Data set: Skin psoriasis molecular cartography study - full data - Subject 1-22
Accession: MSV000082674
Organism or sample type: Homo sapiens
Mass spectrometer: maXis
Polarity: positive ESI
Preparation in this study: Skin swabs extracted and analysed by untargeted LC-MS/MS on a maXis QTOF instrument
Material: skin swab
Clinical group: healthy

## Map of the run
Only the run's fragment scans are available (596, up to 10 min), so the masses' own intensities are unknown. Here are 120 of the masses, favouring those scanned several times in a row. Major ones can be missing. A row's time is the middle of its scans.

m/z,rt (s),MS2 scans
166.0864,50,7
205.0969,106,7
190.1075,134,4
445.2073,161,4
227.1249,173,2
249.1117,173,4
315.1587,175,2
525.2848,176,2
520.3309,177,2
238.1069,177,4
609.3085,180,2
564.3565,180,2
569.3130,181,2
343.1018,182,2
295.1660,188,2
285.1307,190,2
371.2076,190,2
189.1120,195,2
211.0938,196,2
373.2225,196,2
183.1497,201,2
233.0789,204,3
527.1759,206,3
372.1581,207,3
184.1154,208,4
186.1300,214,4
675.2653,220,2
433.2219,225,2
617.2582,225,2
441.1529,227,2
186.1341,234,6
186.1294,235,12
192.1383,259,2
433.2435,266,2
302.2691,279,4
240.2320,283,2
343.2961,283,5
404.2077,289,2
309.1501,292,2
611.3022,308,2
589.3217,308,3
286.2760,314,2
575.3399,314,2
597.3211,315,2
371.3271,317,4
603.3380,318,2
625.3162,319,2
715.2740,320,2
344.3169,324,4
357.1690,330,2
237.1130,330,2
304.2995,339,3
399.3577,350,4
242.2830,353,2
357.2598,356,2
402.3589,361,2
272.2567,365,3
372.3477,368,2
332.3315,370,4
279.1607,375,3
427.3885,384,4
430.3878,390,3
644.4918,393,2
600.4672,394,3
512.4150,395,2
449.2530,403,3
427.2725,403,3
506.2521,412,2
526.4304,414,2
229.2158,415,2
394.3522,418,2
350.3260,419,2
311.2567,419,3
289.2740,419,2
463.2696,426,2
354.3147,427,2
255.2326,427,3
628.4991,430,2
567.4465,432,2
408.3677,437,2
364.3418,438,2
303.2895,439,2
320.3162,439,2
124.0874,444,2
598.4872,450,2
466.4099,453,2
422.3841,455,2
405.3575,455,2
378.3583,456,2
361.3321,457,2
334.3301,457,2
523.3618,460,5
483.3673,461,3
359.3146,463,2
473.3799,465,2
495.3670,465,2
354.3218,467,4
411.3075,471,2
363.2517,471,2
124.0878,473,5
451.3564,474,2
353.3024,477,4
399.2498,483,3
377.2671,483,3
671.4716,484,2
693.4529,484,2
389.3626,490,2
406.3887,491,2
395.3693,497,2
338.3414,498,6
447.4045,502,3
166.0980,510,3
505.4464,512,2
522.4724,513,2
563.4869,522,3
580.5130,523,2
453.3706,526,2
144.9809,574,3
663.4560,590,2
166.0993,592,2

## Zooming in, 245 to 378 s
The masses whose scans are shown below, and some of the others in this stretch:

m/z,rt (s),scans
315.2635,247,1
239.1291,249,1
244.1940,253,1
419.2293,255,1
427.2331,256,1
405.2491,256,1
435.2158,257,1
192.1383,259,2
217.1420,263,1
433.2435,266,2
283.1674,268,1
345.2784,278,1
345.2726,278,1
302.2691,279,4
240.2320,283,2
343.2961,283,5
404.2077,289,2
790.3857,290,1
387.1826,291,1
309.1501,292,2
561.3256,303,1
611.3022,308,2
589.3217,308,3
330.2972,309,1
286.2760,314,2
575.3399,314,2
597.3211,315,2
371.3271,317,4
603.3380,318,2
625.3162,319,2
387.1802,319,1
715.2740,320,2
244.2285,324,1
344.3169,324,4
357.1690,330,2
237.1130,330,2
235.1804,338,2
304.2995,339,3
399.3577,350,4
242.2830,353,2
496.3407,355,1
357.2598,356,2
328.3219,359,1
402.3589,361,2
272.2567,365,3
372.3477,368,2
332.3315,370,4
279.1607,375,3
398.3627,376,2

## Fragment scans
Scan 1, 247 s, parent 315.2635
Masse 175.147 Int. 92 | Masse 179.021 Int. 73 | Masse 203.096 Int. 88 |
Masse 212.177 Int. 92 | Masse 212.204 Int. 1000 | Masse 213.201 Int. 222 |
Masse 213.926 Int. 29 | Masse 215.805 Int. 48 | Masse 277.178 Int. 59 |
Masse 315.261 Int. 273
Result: Best ion formula, uncertain: C17H35N2O3+. This scan alone may not settle the call. Some main peaks are unassigned, so the spectrum may be mixed.

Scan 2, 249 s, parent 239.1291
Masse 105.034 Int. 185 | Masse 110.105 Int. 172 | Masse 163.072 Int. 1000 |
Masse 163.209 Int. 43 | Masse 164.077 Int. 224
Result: The ion is C13H19O4+. This scan alone may not settle the call. Some main peaks are unassigned, so the spectrum may be mixed.

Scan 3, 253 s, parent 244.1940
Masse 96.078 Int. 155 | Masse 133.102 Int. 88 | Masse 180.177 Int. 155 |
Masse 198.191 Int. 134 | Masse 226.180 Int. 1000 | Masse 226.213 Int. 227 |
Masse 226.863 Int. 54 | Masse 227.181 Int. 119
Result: Mass differences fit CH2O2 + H2O to 180.177.

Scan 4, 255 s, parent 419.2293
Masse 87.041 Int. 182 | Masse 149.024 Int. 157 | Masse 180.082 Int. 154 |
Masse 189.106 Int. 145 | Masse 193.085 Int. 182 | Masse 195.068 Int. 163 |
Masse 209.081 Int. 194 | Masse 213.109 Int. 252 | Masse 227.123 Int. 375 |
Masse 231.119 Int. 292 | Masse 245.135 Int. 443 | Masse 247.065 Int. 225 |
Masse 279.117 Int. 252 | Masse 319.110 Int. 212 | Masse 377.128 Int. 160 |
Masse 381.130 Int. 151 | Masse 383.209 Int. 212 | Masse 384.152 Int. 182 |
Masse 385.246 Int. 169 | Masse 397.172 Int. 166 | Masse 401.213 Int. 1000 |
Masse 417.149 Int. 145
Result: Best ion formula, uncertain: C20H35O9+. This scan alone may not settle the call. Some main peaks are unassigned, so the spectrum may be mixed.

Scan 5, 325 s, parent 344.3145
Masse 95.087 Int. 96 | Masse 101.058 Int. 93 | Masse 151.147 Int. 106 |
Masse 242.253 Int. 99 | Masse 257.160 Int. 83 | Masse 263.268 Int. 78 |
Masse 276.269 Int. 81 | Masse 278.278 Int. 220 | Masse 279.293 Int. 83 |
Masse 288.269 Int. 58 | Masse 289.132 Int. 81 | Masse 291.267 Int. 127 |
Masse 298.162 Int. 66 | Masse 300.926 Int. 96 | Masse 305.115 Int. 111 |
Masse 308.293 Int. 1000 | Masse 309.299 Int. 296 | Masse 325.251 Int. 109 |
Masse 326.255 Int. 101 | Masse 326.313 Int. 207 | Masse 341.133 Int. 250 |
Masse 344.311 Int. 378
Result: The ion is C20H42NO3+.

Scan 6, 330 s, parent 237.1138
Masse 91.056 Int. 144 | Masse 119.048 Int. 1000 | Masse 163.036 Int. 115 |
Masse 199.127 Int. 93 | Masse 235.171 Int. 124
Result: Best ion formula, uncertain: C13H17O4+. This scan alone may not settle the call. Confidence 0.76.
Annotated peaks:
- 119.048 C8H7O+

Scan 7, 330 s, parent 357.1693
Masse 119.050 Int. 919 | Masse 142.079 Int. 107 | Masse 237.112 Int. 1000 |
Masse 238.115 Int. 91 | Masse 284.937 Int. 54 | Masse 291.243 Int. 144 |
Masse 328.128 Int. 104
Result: Ion C21H25O5+, likely [M+H]+ of C21H24O5; structure open. Confidence 0.79.
Annotated peaks:
- 119.050 C8H7O+
- 237.112 C13H17O4+
- 328.128 C19H20O5+•

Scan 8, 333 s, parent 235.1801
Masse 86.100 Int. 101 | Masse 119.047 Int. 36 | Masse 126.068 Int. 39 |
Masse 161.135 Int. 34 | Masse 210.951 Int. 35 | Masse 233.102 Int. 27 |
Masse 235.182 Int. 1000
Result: Best ion formula, uncertain: C14H23N2O+.

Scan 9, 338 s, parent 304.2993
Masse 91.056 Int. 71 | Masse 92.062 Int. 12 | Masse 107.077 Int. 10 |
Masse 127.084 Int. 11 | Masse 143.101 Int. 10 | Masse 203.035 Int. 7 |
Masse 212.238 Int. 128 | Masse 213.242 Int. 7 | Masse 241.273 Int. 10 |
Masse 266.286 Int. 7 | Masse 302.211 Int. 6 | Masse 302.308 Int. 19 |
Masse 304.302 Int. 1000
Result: The ion is C21H38N+. Confidence 0.98. Class: Benzene and substituted derivatives. This scan alone may not settle the call.
Annotated peaks:
- 212.238 C14H30N+ loss of C7H8
- 266.286 C18H36N+ loss of C3H2
- 304.302 C21H38N+ (precursor)

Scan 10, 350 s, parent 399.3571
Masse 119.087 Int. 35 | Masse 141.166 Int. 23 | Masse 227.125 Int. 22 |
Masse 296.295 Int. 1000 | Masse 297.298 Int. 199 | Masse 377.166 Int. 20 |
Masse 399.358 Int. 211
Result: [M+H]+ of C23H46N2O3; probably pendecamaine, CCCCCCCCCCCCCCCC(=O)NCCC[N+](C)(C)CC(=O)[O-] or a near isomer. This scan alone may not settle the call. Confidence 0.76.
Annotated peaks:
- 296.295 C19H38NO+
- 399.358 C23H47N2O3+ (precursor)

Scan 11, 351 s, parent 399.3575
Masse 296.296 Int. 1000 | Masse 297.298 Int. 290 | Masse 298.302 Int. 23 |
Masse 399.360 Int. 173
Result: [M+H]+ of C23H46N2O3; probably pendecamaine, CCCCCCCCCCCCCCCC(=O)NCCC[N+](C)(C)CC(=O)[O-] or a near isomer. Confidence 0.80. Class: Carboxylic acids and derivatives.
Annotated peaks:
- 296.296 C19H38NO+
- 399.360 C23H47N2O3+ (precursor)

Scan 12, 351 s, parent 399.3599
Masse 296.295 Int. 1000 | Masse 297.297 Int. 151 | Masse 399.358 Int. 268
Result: [M+H]+ of C23H46N2O3; probably pendecamaine, CCCCCCCCCCCCCCCC(=O)NCCC[N+](C)(C)CC(=O)[O-] or a near isomer. Confidence 0.81. Class: Carboxylic acids and derivatives.
Annotated peaks:
- 296.295 C19H38NO+
- 399.358 C23H47N2O3+ (precursor)

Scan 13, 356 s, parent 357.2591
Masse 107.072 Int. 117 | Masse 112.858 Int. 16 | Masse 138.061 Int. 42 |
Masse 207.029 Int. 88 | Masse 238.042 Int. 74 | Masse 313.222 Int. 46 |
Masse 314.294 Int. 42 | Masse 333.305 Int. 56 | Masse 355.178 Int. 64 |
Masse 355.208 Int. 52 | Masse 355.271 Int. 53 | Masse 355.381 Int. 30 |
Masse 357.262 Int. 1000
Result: The ion is C18H38NaO5+. Another ion of the same compound would help confirm this.

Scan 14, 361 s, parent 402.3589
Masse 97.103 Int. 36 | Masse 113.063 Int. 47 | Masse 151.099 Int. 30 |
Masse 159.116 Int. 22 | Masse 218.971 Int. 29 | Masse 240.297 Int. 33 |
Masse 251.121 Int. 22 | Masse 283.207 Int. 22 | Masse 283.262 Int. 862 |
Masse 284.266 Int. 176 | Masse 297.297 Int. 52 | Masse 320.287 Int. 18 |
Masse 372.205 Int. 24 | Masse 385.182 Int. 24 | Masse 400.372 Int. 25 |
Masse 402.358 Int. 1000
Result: Best ion formula, uncertain: C23H48NO4+. This scan alone may not settle the call. Confidence 0.88.
Annotated peaks:
- 283.262 C18H35O2+
- 402.358 C23H48NO4+ (precursor)

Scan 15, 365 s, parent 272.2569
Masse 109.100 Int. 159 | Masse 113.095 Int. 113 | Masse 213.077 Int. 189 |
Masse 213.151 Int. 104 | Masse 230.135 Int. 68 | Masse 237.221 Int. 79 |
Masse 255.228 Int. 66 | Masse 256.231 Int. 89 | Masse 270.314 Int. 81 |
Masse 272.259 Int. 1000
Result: Best ion formula, uncertain: C16H34NO2+.

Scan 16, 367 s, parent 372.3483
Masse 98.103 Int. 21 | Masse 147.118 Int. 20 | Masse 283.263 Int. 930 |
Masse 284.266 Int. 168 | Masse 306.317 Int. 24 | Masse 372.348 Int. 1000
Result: The ion is C22H46NO3+. This scan alone may not settle the call. Confidence 0.97.
Annotated peaks:
- 283.263 C18H35O2+ loss of C4H11NO
- 372.348 C22H46NO3+ (precursor)

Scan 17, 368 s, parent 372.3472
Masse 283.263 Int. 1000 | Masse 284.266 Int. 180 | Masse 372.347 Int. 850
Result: The ion is C22H46NO3+. Confidence 0.98.
Annotated peaks:
- 283.263 C18H35O2+ loss of C4H11NO
- 372.347 C22H46NO3+ (precursor)

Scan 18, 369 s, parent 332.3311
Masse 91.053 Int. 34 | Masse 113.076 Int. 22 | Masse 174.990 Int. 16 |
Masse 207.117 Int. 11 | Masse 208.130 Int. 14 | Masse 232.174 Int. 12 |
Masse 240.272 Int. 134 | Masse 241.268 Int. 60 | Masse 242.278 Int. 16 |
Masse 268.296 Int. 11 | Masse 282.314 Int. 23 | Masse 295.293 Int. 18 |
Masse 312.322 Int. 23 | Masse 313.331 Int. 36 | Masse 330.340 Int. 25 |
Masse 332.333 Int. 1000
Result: The ion is C23H42N+.

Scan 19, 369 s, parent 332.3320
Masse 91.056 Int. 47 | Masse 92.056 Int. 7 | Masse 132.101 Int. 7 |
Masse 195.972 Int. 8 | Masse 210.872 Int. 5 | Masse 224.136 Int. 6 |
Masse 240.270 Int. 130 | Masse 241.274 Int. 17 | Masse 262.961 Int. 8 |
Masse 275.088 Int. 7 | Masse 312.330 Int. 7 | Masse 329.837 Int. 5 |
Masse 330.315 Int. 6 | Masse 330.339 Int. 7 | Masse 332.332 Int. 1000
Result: Benzyl-dimethyl-tetradecylammonium, CCCCCCCCCCCCCC[N+](C)(C)Cc1ccccc1 or a close isomer (C23H42N, [M]+). Confidence 0.91. Class: Benzene and substituted derivatives. This scan alone may not settle the call.
Chance of each structure for C23H42N [M]+:
- Benzyl-dimethyl-tetradecylammonium, CCCCCCCCCCCCCC[N+](C)(C)Cc1ccccc1, p=39%
- other, p=61%
Annotated peaks:
- 240.270 C16H34N+ loss of C7H8
- 332.332 C23H42N+ (precursor)

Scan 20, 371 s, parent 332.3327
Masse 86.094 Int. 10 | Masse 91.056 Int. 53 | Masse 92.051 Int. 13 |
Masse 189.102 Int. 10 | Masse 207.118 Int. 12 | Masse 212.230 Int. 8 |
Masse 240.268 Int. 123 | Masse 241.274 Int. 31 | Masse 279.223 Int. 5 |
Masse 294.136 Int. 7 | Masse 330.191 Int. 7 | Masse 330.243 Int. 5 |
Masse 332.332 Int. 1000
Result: [M]+ of C23H42N; probably Benzyl-dimethyl-tetradecylammonium, CCCCCCCCCCCCCC[N+](C)(C)Cc1ccccc1 or a near isomer. Confidence 0.89. Class: Benzene and substituted derivatives. This scan alone may not settle the call.
Chance of each structure for C23H42N [M]+:
- Benzyl-dimethyl-tetradecylammonium, CCCCCCCCCCCCCC[N+](C)(C)Cc1ccccc1, p=39%
- other, p=61%
Annotated peaks:
- 240.268 C16H34N+ loss of C7H8
- 332.332 C23H42N+ (precursor)

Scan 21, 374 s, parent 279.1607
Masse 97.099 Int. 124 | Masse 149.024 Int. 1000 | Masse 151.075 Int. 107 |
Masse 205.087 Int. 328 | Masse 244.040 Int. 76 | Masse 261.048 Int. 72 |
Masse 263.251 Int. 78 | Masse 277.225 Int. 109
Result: Ion C16H23O4+, likely [M+H]+ of C16H22O4; structure open. Confidence 0.77. Class: Benzene and substituted derivatives. This scan alone may not settle the call.
Annotated peaks:
- 149.024 C8H5O3+
- 151.075 C9H11O2+
- 205.087 C12H13O3+ loss of C4H10O

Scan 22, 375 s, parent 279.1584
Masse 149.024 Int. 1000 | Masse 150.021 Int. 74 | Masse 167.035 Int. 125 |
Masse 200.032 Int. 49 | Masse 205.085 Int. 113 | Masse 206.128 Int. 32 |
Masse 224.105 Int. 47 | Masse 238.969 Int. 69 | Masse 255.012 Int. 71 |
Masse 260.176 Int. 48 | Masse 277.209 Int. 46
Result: Ion C16H23O4+, likely [M+H]+ of C16H22O4; structure open. Confidence 0.97. Class: Benzene and substituted derivatives.
Chance of each structure for C16H22O4 [M+H]+:
- Dibutyl phthalate, CCCCOC(=O)c1ccccc1C(=O)OCCCC, p=12%
- other, p=88%
Annotated peaks:
- 149.024 C8H5O3+
- 167.035 C8H7O4+
- 205.085 C12H13O3+ loss of C4H10O

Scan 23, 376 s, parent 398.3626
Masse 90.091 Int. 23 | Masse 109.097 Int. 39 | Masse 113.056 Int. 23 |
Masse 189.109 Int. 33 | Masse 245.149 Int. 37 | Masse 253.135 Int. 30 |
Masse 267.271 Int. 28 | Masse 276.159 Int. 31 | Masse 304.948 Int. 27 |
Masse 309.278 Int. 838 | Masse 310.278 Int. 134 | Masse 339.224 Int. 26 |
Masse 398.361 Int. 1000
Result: Best ion formula, uncertain: C24H48NO3+. Confidence 0.87.
Annotated peaks:
- 309.278 C20H37O2+ loss of C4H11NO
- 398.361 C24H48NO3+ (precursor)

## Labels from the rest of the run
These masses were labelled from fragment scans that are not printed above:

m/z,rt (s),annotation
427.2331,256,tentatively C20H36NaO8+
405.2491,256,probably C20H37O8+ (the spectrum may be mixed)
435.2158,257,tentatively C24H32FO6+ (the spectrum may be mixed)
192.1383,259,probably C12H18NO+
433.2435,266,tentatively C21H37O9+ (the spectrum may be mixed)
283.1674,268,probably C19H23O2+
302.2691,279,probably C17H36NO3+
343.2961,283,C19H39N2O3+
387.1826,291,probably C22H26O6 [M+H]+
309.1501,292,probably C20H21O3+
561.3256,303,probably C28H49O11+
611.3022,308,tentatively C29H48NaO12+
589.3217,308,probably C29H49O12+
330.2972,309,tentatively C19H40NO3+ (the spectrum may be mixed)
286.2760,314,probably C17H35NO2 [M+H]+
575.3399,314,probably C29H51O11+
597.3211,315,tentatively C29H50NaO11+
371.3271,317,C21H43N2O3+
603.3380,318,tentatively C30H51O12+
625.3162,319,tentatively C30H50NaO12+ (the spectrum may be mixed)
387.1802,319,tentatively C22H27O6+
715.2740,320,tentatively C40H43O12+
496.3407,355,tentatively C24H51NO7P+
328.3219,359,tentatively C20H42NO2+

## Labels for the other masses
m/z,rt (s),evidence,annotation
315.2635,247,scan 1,tentatively C17H35N2O3+ (the spectrum may be mixed)
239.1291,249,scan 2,probably C13H19O4+ (the spectrum may be mixed)
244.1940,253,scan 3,unknown
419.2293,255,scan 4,tentatively C20H35O9+ (the spectrum may be mixed)
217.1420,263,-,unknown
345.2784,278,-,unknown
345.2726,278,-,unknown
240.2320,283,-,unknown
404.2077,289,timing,probably [M+NH4]+ of the molecule that gives 387.1826 (C22H26O6)
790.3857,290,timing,probably [2M+NH4]+ of the molecule that gives 387.1826 (C22H26O6)
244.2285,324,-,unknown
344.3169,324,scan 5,probably C20H42NO3+
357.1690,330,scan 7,probably C21H24O5 [M+H]+
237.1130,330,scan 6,tentatively C13H17O4+
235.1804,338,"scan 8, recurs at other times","tentatively C14H23N2O+ (perhaps background, or a peak's tail)"
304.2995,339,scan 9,probably C21H38N+
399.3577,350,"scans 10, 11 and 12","likely pendecamaine or an isomer, C23H46N2O3 [M+H]+, usually a lab contaminant"
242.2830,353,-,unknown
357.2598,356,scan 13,probably C18H38NaO5+
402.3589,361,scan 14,tentatively C23H48NO4+
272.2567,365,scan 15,tentatively C16H34NO2+
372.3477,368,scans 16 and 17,probably C22H46NO3+
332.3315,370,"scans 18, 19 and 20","likely Benzyl-dimethyl-tetradecylammonium or an isomer, C23H42N [M]+, usually a lab contaminant"
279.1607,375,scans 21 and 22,probably C16H22O4 [M+H]+
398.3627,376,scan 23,tentatively C24H48NO3+

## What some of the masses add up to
- At 291 s, 3 masses probably come from one molecule, C22H26O6: 387.1826 [M+H]+, 404.2077 [M+NH4]+ and 790.3857 [2M+NH4]+.